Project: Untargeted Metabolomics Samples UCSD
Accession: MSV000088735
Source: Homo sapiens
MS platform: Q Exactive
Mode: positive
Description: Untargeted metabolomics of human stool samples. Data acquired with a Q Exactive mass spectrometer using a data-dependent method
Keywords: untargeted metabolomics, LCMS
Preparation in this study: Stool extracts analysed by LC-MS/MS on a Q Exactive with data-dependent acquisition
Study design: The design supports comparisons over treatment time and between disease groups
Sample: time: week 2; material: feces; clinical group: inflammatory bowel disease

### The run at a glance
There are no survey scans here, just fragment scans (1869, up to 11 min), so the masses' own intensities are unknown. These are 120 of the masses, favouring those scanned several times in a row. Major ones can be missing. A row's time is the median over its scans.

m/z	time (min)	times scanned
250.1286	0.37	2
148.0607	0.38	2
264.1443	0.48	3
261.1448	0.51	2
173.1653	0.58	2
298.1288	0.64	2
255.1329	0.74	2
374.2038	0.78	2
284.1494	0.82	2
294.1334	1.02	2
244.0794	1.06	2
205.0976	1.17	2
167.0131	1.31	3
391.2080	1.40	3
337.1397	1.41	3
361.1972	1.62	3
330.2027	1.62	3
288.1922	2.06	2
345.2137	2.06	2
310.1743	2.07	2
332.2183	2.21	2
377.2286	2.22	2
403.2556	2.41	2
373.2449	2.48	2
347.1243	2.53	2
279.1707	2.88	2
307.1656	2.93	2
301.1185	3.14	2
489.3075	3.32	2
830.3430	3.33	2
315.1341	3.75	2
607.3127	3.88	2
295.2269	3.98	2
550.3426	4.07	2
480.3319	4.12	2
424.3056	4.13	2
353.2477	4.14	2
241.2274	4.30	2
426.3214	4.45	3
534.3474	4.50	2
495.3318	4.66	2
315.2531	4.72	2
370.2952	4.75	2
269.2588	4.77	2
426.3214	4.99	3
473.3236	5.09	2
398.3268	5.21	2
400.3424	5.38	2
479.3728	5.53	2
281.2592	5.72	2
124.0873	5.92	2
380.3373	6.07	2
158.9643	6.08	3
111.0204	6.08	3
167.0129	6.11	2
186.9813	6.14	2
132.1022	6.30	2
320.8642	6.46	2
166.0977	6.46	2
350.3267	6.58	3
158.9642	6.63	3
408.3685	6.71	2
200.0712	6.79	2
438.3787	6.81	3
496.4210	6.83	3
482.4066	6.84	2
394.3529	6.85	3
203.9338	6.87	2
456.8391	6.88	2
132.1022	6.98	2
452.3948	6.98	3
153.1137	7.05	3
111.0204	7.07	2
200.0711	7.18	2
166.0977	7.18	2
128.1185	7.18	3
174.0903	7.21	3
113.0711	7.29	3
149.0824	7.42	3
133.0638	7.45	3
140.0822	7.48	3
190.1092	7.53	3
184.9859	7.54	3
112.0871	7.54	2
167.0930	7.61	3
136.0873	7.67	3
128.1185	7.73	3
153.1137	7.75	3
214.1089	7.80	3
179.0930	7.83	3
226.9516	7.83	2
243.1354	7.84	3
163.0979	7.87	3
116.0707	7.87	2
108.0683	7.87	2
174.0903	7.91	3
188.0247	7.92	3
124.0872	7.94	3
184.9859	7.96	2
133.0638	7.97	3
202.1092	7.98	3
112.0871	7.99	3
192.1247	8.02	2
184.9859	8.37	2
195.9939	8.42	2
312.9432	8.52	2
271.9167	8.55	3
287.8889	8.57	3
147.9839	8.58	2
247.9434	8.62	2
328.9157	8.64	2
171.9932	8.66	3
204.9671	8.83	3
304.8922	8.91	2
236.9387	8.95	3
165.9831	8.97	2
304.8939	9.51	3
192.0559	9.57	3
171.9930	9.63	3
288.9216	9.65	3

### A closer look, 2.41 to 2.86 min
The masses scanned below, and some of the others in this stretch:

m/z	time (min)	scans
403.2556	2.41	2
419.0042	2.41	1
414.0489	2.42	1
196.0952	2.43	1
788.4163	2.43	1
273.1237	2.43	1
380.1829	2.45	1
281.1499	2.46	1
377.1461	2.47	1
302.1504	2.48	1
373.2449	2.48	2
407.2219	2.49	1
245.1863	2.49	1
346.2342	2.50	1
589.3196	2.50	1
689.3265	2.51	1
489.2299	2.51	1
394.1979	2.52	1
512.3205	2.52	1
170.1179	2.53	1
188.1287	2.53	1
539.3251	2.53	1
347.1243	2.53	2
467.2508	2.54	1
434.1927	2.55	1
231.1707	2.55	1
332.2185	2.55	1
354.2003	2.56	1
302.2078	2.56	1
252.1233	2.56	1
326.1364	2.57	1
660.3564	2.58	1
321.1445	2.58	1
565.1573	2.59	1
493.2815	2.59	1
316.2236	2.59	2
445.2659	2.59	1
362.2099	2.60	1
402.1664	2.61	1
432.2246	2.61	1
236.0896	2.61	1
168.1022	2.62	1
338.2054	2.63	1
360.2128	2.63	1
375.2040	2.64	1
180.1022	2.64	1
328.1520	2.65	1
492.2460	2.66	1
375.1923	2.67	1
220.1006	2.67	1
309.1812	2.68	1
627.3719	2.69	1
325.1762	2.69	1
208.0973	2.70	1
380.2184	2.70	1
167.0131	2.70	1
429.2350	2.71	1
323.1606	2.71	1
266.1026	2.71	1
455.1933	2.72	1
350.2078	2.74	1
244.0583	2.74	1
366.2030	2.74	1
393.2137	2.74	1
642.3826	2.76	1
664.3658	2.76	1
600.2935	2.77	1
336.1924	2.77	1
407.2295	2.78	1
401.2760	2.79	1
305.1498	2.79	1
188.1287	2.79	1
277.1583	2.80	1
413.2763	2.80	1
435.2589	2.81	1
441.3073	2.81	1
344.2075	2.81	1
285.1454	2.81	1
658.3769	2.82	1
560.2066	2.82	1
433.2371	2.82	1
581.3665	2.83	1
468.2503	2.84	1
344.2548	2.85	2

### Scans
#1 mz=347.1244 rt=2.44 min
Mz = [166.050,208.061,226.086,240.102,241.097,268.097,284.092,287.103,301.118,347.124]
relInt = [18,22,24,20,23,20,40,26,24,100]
Best ion formula, uncertain: C17H19N2O6+. (p = 0.84).
Peak assignments:
347.124 C17H19N2O6+ (precursor)
301.118 C16H17N2O4+
287.103 C15H15N2O4+
284.092 C16H14NO4+
268.097 C16H14NO3+
241.097 C14H13N2O2+
240.102 C15H14NO2+
226.086 C14H12NO2+
208.061 C10H10NO4+
166.050 C8H8NO3+

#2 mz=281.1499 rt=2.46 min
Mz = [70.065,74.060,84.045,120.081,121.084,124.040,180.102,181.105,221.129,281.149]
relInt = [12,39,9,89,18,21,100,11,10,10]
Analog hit: H-Thr-Phe-OH | CC(O)C(N)C(=O)NC(Cc1ccccc1)C(=O)O | [M+H]+ | delta +14.0157 | +CH2. Likely C14H20N2O4, observed as [M+H]+. The scaffold is a hypothesis.
Peak assignments:
281.149 C14H21N2O4+ (precursor)
221.129 C12H17N2O2+
180.102 C10H14NO2+
120.081 C8H10N+
84.045 C4H6NO+
74.060 C3H8NO+
70.065 C4H8N+

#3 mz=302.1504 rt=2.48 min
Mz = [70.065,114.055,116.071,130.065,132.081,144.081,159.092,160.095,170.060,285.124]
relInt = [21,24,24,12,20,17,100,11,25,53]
Level 3: C16H19N3O3 | [M+H]+ | trp-pro or isomer | NC(Cc1c[nH]c2ccccc12)C(=O)N1CCCC1C(=O)O.
Peak assignments:
285.124 C16H17N2O3+
170.060 C11H8NO+
159.092 C10H11N2+
144.081 C10H10N+
132.081 C9H10N+

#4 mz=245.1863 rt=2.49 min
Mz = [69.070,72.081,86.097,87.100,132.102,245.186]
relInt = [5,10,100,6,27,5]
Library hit: H-Leu-Ile-OH; C12H24N2O3; [M+H]+; OC(=O)C(NC(=O)C(N)CC(C)C)C(C)CC. Stereochemistry is not determined.
Peak assignments:
245.186 C12H25N2O3+ (precursor)
132.102 C6H14NO2+
86.097 C5H12N+
72.081 C4H10N+
69.070 C5H9+

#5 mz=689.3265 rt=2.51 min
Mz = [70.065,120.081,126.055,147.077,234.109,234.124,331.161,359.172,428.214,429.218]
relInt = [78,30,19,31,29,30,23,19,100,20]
Likely formula C31H44N8O10 ([M+H]+, ion C31H45N8O10+). (p = 0.97).
Peak assignments:
428.214 C18H30N5O7+
234.124 C12H16N3O2+
234.109 C8H16N3O5+
147.077 C5H11N2O3+
126.055 C6H8NO2+
120.081 C8H10N+
70.065 C4H8N+

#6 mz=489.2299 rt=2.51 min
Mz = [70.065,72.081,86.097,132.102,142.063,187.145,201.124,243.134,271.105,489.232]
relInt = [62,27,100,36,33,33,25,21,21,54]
Best ion formula, uncertain: C22H34N4NaO7+. Another ion of the same compound would help confirm this. (p = 0.55).
Peak assignments:
489.232 C22H34N4NaO7+ (precursor)
243.134 C11H19N2O4+
201.124 C9H17N2O3+
187.145 C9H19N2O2+
142.063 C8H9NNa+
132.102 C6H14NO2+
86.097 C5H12N+
72.081 C4H10N+
70.065 C4H8N+

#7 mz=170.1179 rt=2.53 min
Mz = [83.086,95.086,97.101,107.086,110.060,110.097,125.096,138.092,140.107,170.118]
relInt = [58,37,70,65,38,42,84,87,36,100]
Composition C9H16NO2+; not identified further. (p = 1.00).
Peak assignments:
170.118 C9H16NO2+ (precursor)
140.107 C8H14NO+
138.092 C8H12NO+
125.096 C8H13O+
110.097 C7H12N+
110.060 C6H8NO+
107.086 C8H11+
97.101 C7H13+
95.086 C7H11+
83.086 C6H11+

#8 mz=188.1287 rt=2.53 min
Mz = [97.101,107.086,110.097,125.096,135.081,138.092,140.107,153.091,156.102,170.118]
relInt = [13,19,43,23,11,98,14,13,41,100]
Likely formula C9H17NO3 ([M+H]+, ion C9H18NO3+). (p = 0.95).
Peak assignments:
170.118 C9H16NO2+
156.102 C8H14NO2+
153.091 C9H13O2+
140.107 C8H14NO+
138.092 C8H12NO+
135.081 C9H11O+
125.096 C8H13O+
110.097 C7H12N+
107.086 C8H11+
97.101 C7H13+

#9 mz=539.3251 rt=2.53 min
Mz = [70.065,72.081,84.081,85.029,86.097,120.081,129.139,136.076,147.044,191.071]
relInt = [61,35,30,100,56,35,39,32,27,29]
Likely formula C30H42N4O5 ([M+H]+, ion C30H43N4O5+). A better scan would help confirm this. (p = 0.86).
Chance of each structure for C30H42N4O5 [M+H]+:
COc1ccc(C=CC(=O)N2CCCCNCCCNC(c3ccc(O)cc3)CC(=O)NCCC2)cc1OC (in silico): 0.11
none of these: 0.89
Peak assignments:
191.071 C11H11O3+
147.044 C9H7O2+
136.076 C8H10NO+
129.139 C7H17N2+
120.081 C8H10N+
86.097 C5H12N+
85.029 C4H5O2+
84.081 C5H10N+
72.081 C4H10N+
70.065 C4H8N+

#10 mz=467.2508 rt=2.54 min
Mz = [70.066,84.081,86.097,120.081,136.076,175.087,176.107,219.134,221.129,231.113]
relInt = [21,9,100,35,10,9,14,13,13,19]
Likely formula C22H34N4O7 ([M+H]+, ion C22H35N4O7+). (p = 0.97).
Chance of each structure for C22H34N4O7 [M+H]+:
CCC(C)C(NC(=O)C(NC(=O)C(N)Cc1ccccc1)C(C)O)C(=O)NC(CO)C(=O)O (in silico): 0.15
none of these: 0.85
Peak assignments:
231.113 C13H15N2O2+
221.129 C12H17N2O2+
219.134 C9H19N2O4+
176.107 C11H14NO+
175.087 C10H11N2O+
136.076 C8H10NO+
120.081 C8H10N+
86.097 C5H12N+
84.081 C5H10N+
70.066 C4H8N+

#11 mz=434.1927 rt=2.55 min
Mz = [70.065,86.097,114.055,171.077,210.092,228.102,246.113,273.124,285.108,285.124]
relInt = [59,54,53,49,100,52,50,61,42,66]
Likely formula C21H27N3O7 ([M+H]+, ion C21H28N3O7+). (p = 0.94).
Peak assignments:
285.124 C16H17N2O3+
285.108 C12H17N2O6+
273.124 C15H17N2O3+
246.113 C14H16NO3+
228.102 C14H14NO2+
210.092 C14H12NO+
171.077 C7H11N2O3+
114.055 C5H8NO2+
86.097 C5H12N+
70.065 C4H8N+

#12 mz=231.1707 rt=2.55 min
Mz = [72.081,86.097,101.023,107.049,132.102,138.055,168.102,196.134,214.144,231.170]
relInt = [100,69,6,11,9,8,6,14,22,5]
Composition C11H23N2O3+; not identified further. (p = 1.00). Class: Carboxylic acids and derivatives.
Peak assignments:
231.170 C11H23N2O3+ (precursor)
214.144 C11H20NO3+
196.134 C11H18NO2+
168.102 C9H14NO2+
132.102 C6H14NO2+
107.049 C7H7O+
101.023 C4H5O3+
86.097 C5H12N+
72.081 C4H10N+

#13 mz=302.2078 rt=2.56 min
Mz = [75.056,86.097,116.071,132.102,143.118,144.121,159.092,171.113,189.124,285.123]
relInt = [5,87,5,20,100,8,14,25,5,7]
Likely formula C14H27N3O4 ([M+H]+, ion C14H28N3O4+). (p = 0.99).
Chance of each structure for C14H27N3O4 [M+H]+:
CC(C)CC(N)C(=O)NCC(=O)NC(CC(C)C)C(=O)O: 0.13
Leu-Gly-Ile, CCC(C)C(NC(=O)CNC(=O)C(N)CC(C)C)C(=O)O: 0.08
Ile-Gly-Leu, CCC(C)C(N)C(=O)NCC(=O)NC(CC(C)C)C(=O)O: 0.07
Ile-Gly-Ile, CCC(C)C(N)C(=O)NCC(=O)NC(C(=O)O)C(C)CC: 0.05
none of these: 0.67
Peak assignments:
189.124 C8H17N2O3+
171.113 C8H15N2O2+
159.092 C10H11N2+
143.118 C7H15N2O+
132.102 C6H14NO2+
116.071 C5H10NO2+
86.097 C5H12N+
75.056 C2H7N2O+

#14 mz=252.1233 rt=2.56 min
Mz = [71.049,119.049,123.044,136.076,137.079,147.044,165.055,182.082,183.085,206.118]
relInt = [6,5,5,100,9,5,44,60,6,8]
C13H17NO4, seen as [M+H]+. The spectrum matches Tyr-C4:0, CCCC(=O)NC(Cc1ccc(O)cc1)C(=O)O (MSI level 2).
Peak assignments:
206.118 C12H16NO2+
182.082 C9H12NO3+
165.055 C9H9O3+
147.044 C9H7O2+
136.076 C8H10NO+ tyrosine immonium
123.044 C7H7O2+
119.049 C8H7O+
71.049 C4H7O+

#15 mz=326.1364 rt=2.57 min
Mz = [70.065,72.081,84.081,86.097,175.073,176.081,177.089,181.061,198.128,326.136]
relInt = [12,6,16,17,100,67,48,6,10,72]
Likely CN(Cc1cnc2nc(N)nc(N)c2n1)c1ccc(C(=O)O)cc1 (C15H15N7O2, [M+H]+). (p = 0.72).
Chance of each structure for C15H15N7O2 [M+H]+:
CN(Cc1cnc2nc(N)nc(N)c2n1)c1ccc(C(=O)O)cc1: 0.72
none of these: 0.28
Peak assignments:
326.136 C15H16N7O2+ (precursor)
177.089 C7H9N6+
176.081 C7H8N6+•
175.073 C7H7N6+
84.081 C5H10N+
72.081 C4H10N+
70.065 C4H8N+

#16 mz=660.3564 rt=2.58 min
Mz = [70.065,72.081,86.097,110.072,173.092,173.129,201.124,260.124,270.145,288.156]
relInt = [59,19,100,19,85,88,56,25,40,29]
Likely formula C28H49N7O11 ([M+H]+, ion C28H50N7O11+). (p = 0.98).
Chance of each structure for C28H49N7O11 [M+H]+:
CC(C)CC(NC(=O)C(N)CO)C(=O)NC(CO)C(=O)NC(CC(C)C)C(=O)NC(CO)C(=O)N1CCCC1C(=O)NCC(=O)O: 0.47
none of these: 0.53
Peak assignments:
288.156 C12H22N3O5+
270.145 C12H20N3O4+
260.124 C10H18N3O5+
201.124 C9H17N2O3+
173.129 C8H17N2O2+
173.092 C7H13N2O3+
110.072 C5H8N3+
86.097 C5H12N+
72.081 C4H10N+
70.065 C4H8N+

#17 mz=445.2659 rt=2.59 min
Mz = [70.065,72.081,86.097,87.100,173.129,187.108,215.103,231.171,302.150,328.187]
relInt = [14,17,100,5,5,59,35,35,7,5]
Likely formula C20H36N4O7 ([M+H]+, ion C20H37N4O7+). (p = 0.99). Class: Polypeptides.
Chance of each structure for C20H36N4O7 [M+H]+:
CC(C)CC(NC(=O)C(NC(=O)C(N)CC(=O)O)C(C)C)C(=O)NC(C(=O)O)C(C)C (in silico): 0.16
CCC(C)C(NC(=O)C(NC(=O)C(N)CC(=O)O)C(C)C)C(=O)NC(C(=O)O)C(C)C (in silico): 0.03
none of these: 0.81
Peak assignments:
328.187 C15H26N3O5+
231.171 C11H23N2O3+
215.103 C9H15N2O4+
187.108 C8H15N2O3+
173.129 C8H17N2O2+
86.097 C5H12N+
72.081 C4H10N+
70.065 C4H8N+

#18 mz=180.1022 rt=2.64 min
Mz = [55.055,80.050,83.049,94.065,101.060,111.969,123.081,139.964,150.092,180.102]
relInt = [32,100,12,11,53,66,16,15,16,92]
Composition C10H14NO2+; not identified further. Possibly formed in the source. (p = 0.99).
Peak assignments:
180.102 C10H14NO2+ (precursor)
150.092 C9H12NO+
123.081 C8H11O+
101.060 C5H9O2+
94.065 C6H8N+
83.049 C5H7O+
80.050 C5H6N+
55.055 C4H7+

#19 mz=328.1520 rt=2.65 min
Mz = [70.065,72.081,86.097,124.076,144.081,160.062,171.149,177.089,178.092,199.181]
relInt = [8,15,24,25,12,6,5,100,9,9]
Best ion formula, uncertain: C17H23NNaO4+. (p = 0.55).
Peak assignments:
177.089 C9H14NaO2+
144.081 C10H10N+
124.076 C7H10NO+
86.097 C5H12N+
72.081 C4H10N+
70.065 C4H8N+

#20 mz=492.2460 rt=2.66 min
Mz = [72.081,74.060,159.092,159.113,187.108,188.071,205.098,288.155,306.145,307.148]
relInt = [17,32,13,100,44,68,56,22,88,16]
Likely formula C23H33N5O7 ([M+H]+, ion C23H34N5O7+). (p = 0.99).
Chance of each structure for C23H33N5O7 [M+H]+:
CC(C)C(NC(=O)C(N)CO)C(=O)NC(C(=O)NC(Cc1c[nH]c2ccccc12)C(=O)O)C(C)O (in silico): 0.21
none of these: 0.79
Peak assignments:
306.145 C15H20N3O4+
288.155 C12H22N3O5+
205.098 C11H13N2O2+
188.071 C11H10NO2+
187.108 C8H15N2O3+
159.113 C7H15N2O2+
159.092 C10H11N2+
74.060 C3H8NO+
72.081 C4H10N+

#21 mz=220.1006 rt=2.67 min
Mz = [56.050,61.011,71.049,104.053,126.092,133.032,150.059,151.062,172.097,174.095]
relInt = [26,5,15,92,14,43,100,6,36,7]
Met-C4:0, C9H17NO3S, [M+H]+, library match (level 2). SMILES CCCC(=O)NC(CCSC)C(=O)O A positional isomer or stereoisomer could give the same spectrum.
Peak assignments:
174.095 C8H16NOS+
172.097 C8H14NO3+
150.059 C5H12NO2S+
133.032 C5H9O2S+
126.092 C7H12NO+
104.053 C4H10NS+
71.049 C4H7O+
61.011 C2H5S+
56.050 C3H6N+

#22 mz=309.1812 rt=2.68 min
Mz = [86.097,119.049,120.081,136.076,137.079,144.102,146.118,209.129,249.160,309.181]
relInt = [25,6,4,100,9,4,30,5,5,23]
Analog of H-Tyr-Leu-OH (CC(C)CC(NC(=O)C(N)Cc1ccc(O)cc1)C(=O)O); mass difference +14.0157, +CH2. Ion C16H25N2O4+, neutral C16H24N2O4. Probably one more CH2 (methylated form or homolog); the site is not known. The formula is firmer than the structure.
Peak assignments:
309.181 C16H25N2O4+ (precursor)
249.160 C14H21N2O2+
146.118 C7H16NO2+
144.102 C7H14NO2+
136.076 C8H10NO+
120.081 C8H10N+
119.049 C8H7O+
86.097 C5H12N+

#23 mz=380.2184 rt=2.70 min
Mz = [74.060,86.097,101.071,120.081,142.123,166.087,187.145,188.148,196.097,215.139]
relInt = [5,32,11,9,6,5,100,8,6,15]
Likely formula C19H29N3O5 ([M+H]+, ion C19H30N3O5+). (p = 0.98).
Chance of each structure for C19H29N3O5 [M+H]+:
Thr-Ile-Phe, CCC(C)C(NC(=O)C(N)C(C)O)C(=O)NC(Cc1ccccc1)C(=O)O: 0.44
Thr-Leu-Phe, CC(C)CC(NC(=O)C(N)C(C)O)C(=O)NC(Cc1ccccc1)C(=O)O: 0.07
none of these: 0.49
Peak assignments:
215.139 C10H19N2O3+
196.097 C10H14NO3+
187.145 C9H19N2O2+
166.087 C9H12NO2+
142.123 C8H16NO+
120.081 C8H10N+
101.071 C4H9N2O+
86.097 C5H12N+
74.060 C3H8NO+

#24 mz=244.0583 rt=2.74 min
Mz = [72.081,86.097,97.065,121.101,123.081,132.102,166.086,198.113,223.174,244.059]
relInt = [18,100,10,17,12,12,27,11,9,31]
Best ion formula, uncertain: C11H11NNaO4+. Another ion of the same compound would help confirm this. Much of the strong signal is not assigned to this ion.

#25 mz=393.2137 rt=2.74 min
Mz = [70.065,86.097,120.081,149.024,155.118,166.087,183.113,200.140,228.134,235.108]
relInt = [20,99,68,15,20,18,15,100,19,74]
[M+H]+ of C19H28N4O5; a weak lead is Leu-Asn-Phe, CC(C)CC(N)C(=O)NC(CC(N)=O)C(=O)NC(Cc1ccccc1)C(=O)O or something close to it. (p = 0.52).
Peak assignments:
235.108 C12H15N2O3+
228.134 C10H18N3O3+
200.140 C9H18N3O2+
183.113 C9H15N2O2+
166.087 C9H12NO2+
155.118 C8H15N2O+
149.024 C8H5O3+
120.081 C8H10N+
86.097 C5H12N+
70.065 C4H8N+

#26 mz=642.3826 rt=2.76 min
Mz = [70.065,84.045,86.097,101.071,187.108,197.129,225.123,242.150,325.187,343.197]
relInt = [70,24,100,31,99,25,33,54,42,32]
Likely formula C29H51N7O9 ([M+H]+, ion C29H52N7O9+). (p = 0.98).
Peak assignments:
242.150 C11H20N3O3+
225.123 C11H17N2O3+
197.129 C10H17N2O2+
187.108 C8H15N2O3+
101.071 C4H9N2O+
86.097 C5H12N+
84.045 C4H6NO+
70.065 C4H8N+

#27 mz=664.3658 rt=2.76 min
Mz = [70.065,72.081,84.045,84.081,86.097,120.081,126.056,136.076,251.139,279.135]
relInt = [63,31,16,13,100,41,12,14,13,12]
Elutes with scan 26, and the two masses fit one molecule, C29H51N7O9, as [M+H]+ there and [M+Na]+ here. That would make the ion C29H51N7NaO9+.
Peak assignments:
251.139 C13H19N2O3+
136.076 C8H10NO+
126.056 C6H8NO2+
120.081 C8H10N+
86.097 C5H12N+
84.081 C5H10N+
84.045 C4H6NO+
72.081 C4H10N+
70.065 C4H8N+

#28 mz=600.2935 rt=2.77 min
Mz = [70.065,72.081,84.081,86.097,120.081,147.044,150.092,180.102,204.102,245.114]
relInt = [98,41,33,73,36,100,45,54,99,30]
Likely formula C31H41N3O9 ([M+H]+, ion C31H42N3O9+). A better scan would help confirm this. (p = 0.78).
Peak assignments:
245.114 C10H17N2O5+
204.102 C12H14NO2+
180.102 C10H14NO2+
150.092 C9H12NO+
147.044 C9H7O2+
120.081 C8H10N+
86.097 C5H12N+
84.081 C5H10N+
72.081 C4H10N+
70.065 C4H8N+

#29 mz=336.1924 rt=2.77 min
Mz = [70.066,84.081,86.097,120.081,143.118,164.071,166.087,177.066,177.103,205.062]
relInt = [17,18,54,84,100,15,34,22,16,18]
[M+H]+ of C17H25N3O4; a weak lead is Gly-Leu-Phe, CC(C)CC(NC(=O)CN)C(=O)NC(Cc1ccccc1)C(=O)O or something close to it. (p = 0.51).
Chance of each structure for C17H25N3O4 [M+H]+:
Gly-Leu-Phe, CC(C)CC(NC(=O)CN)C(=O)NC(Cc1ccccc1)C(=O)O: 0.24
Gly-Ile-Phe, CCC(C)C(NC(=O)CN)C(=O)NC(Cc1ccccc1)C(=O)O: 0.08
Leu-Gly-Phe, CC(C)CC(N)C(=O)NCC(=O)NC(Cc1ccccc1)C(=O)O: 0.04
none of these: 0.64
Peak assignments:
205.062 C10H9N2O3+
177.103 C10H13N2O+
177.066 C9H9N2O2+
166.087 C9H12NO2+
164.071 C9H10NO2+
143.118 C7H15N2O+
120.081 C8H10N+
86.097 C5H12N+
84.081 C5H10N+
70.066 C4H8N+

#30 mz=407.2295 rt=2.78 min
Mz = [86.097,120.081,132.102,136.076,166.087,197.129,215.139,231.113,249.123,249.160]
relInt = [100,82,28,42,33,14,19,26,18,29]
Likely formula C20H30N4O5 ([M+H]+, ion C20H31N4O5+). (p = 0.93).
Peak assignments:
249.160 C14H21N2O2+
249.123 C13H17N2O3+
231.113 C13H15N2O2+
215.139 C10H19N2O3+
197.129 C10H17N2O2+
166.087 C9H12NO2+
136.076 C8H10NO+
132.102 C6H14NO2+
120.081 C8H10N+
86.097 C5H12N+

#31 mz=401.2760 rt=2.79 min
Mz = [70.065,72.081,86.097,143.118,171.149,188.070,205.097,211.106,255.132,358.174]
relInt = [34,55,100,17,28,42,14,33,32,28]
Likely formula C19H36N4O5 ([M+H]+, ion C19H37N4O5+). A better scan would help confirm this. (p = 0.92).
Peak assignments:
205.097 C11H13N2O2+
188.070 C11H10NO2+
171.149 C9H19N2O+
143.118 C7H15N2O+
86.097 C5H12N+
72.081 C4H10N+
70.065 C4H8N+

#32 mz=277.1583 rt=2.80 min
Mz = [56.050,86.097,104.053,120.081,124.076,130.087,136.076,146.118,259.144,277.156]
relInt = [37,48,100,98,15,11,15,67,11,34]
Likely formula C12H24N2O3S ([M+H]+, ion C12H25N2O3S+). A better scan would help confirm this. (p = 0.92).
Peak assignments:
277.156 C12H25N2O3S+ (precursor)
146.118 C7H16NO2+
136.076 C8H10NO+
130.087 C6H12NO2+
124.076 C7H10NO+
120.081 C8H10N+
104.053 C4H10NS+
86.097 C5H12N+
56.050 C3H6N+

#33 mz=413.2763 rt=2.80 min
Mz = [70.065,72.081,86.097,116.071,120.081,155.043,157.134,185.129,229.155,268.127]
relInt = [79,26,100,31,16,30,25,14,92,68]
Likely formula C20H36N4O5 ([M+H]+, ion C20H37N4O5+). (p = 0.97).
Peak assignments:
229.155 C11H21N2O3+
185.129 C9H17N2O2+
157.134 C8H17N2O+
120.081 C8H10N+
116.071 C5H10NO2+
86.097 C5H12N+
72.081 C4H10N+
70.065 C4H8N+

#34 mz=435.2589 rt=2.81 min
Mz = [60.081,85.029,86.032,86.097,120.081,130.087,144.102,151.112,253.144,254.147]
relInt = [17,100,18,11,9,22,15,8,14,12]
Appears at about the same time as scan 33, and the two masses fit one molecule, C20H36N4O5, as [M+H]+ there and [M+Na]+ here. Going by this scan only: Likely formula C22H34N4O5 ([M+H]+, ion C22H35N4O5+). A better scan would help confirm this. (p = 0.81).
Peak assignments:
253.144 C14H21O4+
151.112 C10H15O+
144.102 C7H14NO2+
130.087 C6H12NO2+
120.081 C8H10N+
86.097 C5H12N+
85.029 C4H5O2+
60.081 C3H10N+

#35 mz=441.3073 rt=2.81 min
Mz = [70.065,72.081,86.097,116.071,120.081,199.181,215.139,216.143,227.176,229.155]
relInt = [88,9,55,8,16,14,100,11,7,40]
Likely formula C22H40N4O5 ([M+H]+, ion C22H41N4O5+). (p = 0.97).
Chance of each structure for C22H40N4O5 [M+H]+:
CCC(C)C(NC(=O)C(N)CC(C)C)C(=O)N1CCCC1C(=O)NC(C(=O)O)C(C)C (in silico): 0.04
CC(C)CC(N)C(=O)NC(CC(C)C)C(=O)N1CCCC1C(=O)NC(C(=O)O)C(C)C (in silico): 0.03
CCC(C)C(N)C(=O)NC(C(=O)N1CCCC1C(=O)NC(C(=O)O)C(C)C)C(C)CC (in silico): 0.03
none of these: 0.90
Peak assignments:
229.155 C11H21N2O3+
227.176 C12H23N2O2+
215.139 C10H19N2O3+
199.181 C11H23N2O+
120.081 C8H10N+
116.071 C5H10NO2+
86.097 C5H12N+
72.081 C4H10N+
70.065 C4H8N+

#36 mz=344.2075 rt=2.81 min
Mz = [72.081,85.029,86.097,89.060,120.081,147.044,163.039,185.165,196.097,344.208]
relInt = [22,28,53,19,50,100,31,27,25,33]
Likely the lipid CAR 10:2;O2 (C17H29NO6, [M+H]+). A better scan would help confirm this. (p = 0.70).
Peak assignments:
344.208 C17H30NO6+ (precursor)
196.097 C10H14NO3+
163.039 C9H7O3+
147.044 C9H7O2+
120.081 C8H10N+
89.060 C4H9O2+
86.097 C5H12N+
85.029 C4H5O2+
72.081 C4H10N+

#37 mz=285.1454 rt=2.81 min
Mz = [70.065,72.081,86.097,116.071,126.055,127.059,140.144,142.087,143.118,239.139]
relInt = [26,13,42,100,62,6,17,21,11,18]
Likely formula C13H20N2O5 ([M+H]+, ion C13H21N2O5+). (p = 0.79).
Peak assignments:
239.139 C12H19N2O3+
143.118 C7H15N2O+
142.087 C7H12NO2+
140.144 C9H18N+
126.055 C6H8NO2+
116.071 C5H10NO2+
86.097 C5H12N+
72.081 C4H10N+
70.065 C4H8N+

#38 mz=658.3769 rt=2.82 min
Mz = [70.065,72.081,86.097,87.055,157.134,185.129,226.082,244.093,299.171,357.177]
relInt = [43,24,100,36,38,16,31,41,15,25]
Fragments with one fitting formula: 157.134 C8H17N2O+, 87.055 C3H7N2O+, 86.097 C5H12N+, 72.081 C4H10N+, 70.065 C4H8N+. Commonly read as 86.097 (leucine or isoleucine immonium), 70.065 (proline immonium), though other structures fit.

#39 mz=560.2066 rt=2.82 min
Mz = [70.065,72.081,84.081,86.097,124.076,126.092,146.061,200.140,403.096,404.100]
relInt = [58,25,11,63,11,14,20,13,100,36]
Fragments with one fitting formula: 126.092 C7H12NO+, 124.076 C7H10NO+, 86.097 C5H12N+, 84.081 C5H10N+, 72.081 C4H10N+, 70.065 C4H8N+. Commonly read as 86.097 (leucine or isoleucine immonium), 70.065 (proline immonium), though other structures fit. Formula candidates: C27H34N3O8S+ 0.11.

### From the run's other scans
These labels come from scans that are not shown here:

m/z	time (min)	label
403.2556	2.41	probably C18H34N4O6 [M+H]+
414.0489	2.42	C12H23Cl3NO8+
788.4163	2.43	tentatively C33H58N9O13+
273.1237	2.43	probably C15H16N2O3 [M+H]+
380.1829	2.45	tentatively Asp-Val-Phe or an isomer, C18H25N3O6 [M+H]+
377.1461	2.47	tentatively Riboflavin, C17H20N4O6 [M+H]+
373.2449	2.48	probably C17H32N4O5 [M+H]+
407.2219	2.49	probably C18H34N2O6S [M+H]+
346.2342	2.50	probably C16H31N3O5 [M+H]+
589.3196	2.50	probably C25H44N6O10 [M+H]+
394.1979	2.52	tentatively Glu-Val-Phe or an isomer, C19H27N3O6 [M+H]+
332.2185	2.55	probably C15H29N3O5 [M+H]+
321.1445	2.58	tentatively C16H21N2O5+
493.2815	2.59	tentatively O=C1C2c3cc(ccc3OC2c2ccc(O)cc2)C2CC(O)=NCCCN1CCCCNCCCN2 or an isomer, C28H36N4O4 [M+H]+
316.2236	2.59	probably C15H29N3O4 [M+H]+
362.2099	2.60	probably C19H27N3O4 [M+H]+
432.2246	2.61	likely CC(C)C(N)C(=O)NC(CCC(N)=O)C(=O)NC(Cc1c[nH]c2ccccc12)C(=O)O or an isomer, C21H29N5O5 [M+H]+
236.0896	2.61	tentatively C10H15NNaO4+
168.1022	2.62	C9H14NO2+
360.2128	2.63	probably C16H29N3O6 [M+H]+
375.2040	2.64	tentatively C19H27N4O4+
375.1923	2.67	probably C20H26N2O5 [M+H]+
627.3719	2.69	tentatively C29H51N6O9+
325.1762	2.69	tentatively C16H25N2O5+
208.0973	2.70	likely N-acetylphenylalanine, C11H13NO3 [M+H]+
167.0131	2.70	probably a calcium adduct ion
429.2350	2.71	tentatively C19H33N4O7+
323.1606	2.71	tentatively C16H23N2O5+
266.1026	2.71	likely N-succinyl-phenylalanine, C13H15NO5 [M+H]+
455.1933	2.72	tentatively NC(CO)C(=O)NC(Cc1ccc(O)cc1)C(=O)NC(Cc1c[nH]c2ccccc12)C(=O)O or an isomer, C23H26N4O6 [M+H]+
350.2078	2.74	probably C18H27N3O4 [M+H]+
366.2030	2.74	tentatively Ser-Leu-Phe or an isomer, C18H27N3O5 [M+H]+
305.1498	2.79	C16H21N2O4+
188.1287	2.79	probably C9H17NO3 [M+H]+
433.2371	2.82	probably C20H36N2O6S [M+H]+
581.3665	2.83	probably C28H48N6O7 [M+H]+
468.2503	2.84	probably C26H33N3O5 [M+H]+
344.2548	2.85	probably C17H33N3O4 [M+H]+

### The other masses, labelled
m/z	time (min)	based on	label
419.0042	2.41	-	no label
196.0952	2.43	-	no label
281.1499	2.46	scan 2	probably C14H20N2O4 [M+H]+
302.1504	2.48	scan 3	tentatively trp-pro or an isomer, C16H19N3O3 [M+H]+
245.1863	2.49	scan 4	putatively H-Leu-Ile-OH or an isomer, C12H24N2O3 [M+H]+
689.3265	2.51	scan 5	probably C31H44N8O10 [M+H]+
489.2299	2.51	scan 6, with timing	tentatively C22H34N4NaO7+, though it may just be [M+2Na-H]+ of the molecule that gives 445.2659 (C20H36N4O7)
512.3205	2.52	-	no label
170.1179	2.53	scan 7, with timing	probably [M+H-H2O]+ of the molecule that gives 188.1287 (C9H17NO3)
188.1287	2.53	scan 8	probably C9H17NO3 [M+H]+
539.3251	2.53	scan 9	probably C30H42N4O5 [M+H]+
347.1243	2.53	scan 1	tentatively C17H19N2O6+
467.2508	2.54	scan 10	probably C22H34N4O7 [M+H]+
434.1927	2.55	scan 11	probably C21H27N3O7 [M+H]+
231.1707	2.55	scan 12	C11H23N2O3+
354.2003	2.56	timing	probably [M+Na]+ of the molecule that gives 332.2185 (C15H29N3O5)
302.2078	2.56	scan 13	probably C14H27N3O4 [M+H]+
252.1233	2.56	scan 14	putatively Tyr-C4:0, C13H17NO4 [M+H]+
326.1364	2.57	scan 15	likely CN(Cc1cnc2nc(N)nc(N)c2n1)c1ccc(C(=O)O)cc1, C15H15N7O2 [M+H]+
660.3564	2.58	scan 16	probably C28H49N7O11 [M+H]+
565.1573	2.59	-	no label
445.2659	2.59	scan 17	probably C20H36N4O7 [M+H]+
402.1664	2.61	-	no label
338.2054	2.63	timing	probably [M+Na]+ of the molecule that gives 316.2236 (C15H29N3O4)
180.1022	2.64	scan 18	C10H14NO2+
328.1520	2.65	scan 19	tentatively C17H23NNaO4+
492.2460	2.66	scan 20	probably C23H33N5O7 [M+H]+
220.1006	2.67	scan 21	putatively Met-C4:0, C9H17NO3S [M+H]+
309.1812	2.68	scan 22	C16H25N2O4+
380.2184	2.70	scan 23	probably C19H29N3O5 [M+H]+
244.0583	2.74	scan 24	tentatively C11H11NNaO4+ (the spectrum may be mixed)
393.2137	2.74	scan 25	tentatively Leu-Asn-Phe or an isomer, C19H28N4O5 [M+H]+
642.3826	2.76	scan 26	probably C29H51N7O9 [M+H]+
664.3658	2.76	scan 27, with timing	probably [M+Na]+ of the molecule that gives 642.3826 (C29H51N7O9)
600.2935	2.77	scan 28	probably C31H41N3O9 [M+H]+
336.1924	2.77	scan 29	tentatively Gly-Leu-Phe or an isomer, C17H25N3O4 [M+H]+
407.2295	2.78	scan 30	probably C20H30N4O5 [M+H]+
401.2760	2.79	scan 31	probably C19H36N4O5 [M+H]+
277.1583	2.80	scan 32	probably C12H24N2O3S [M+H]+
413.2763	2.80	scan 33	probably C20H36N4O5 [M+H]+
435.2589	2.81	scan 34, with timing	probably C22H34N4O5 [M+H]+, though it may just be [M+Na]+ of the molecule that gives 413.2763 (C20H36N4O5)
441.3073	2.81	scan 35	probably C22H40N4O5 [M+H]+
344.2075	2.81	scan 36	likely CAR 10:2;O2, C17H29NO6 [M+H]+
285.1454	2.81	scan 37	probably C13H20N2O5 [M+H]+
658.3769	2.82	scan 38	no label
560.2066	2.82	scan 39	no label

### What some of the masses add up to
- At 2.53 min, 2 masses probably come from one molecule, C9H17NO3: 188.1287 [M+H]+ and 170.1179 [M+H-H2O]+.
- At 2.55 min, 2 masses probably come from one molecule, C15H29N3O5: 332.2185 [M+H]+ and 354.2003 [M+Na]+.
- At 2.59 min, 2 masses probably come from one molecule, C15H29N3O4: 316.2236 [M+H]+ and 338.2054 [M+Na]+.
- At 2.76 min, 2 masses probably come from one molecule, C29H51N7O9: 642.3826 [M+H]+ and 664.3658 [M+Na]+.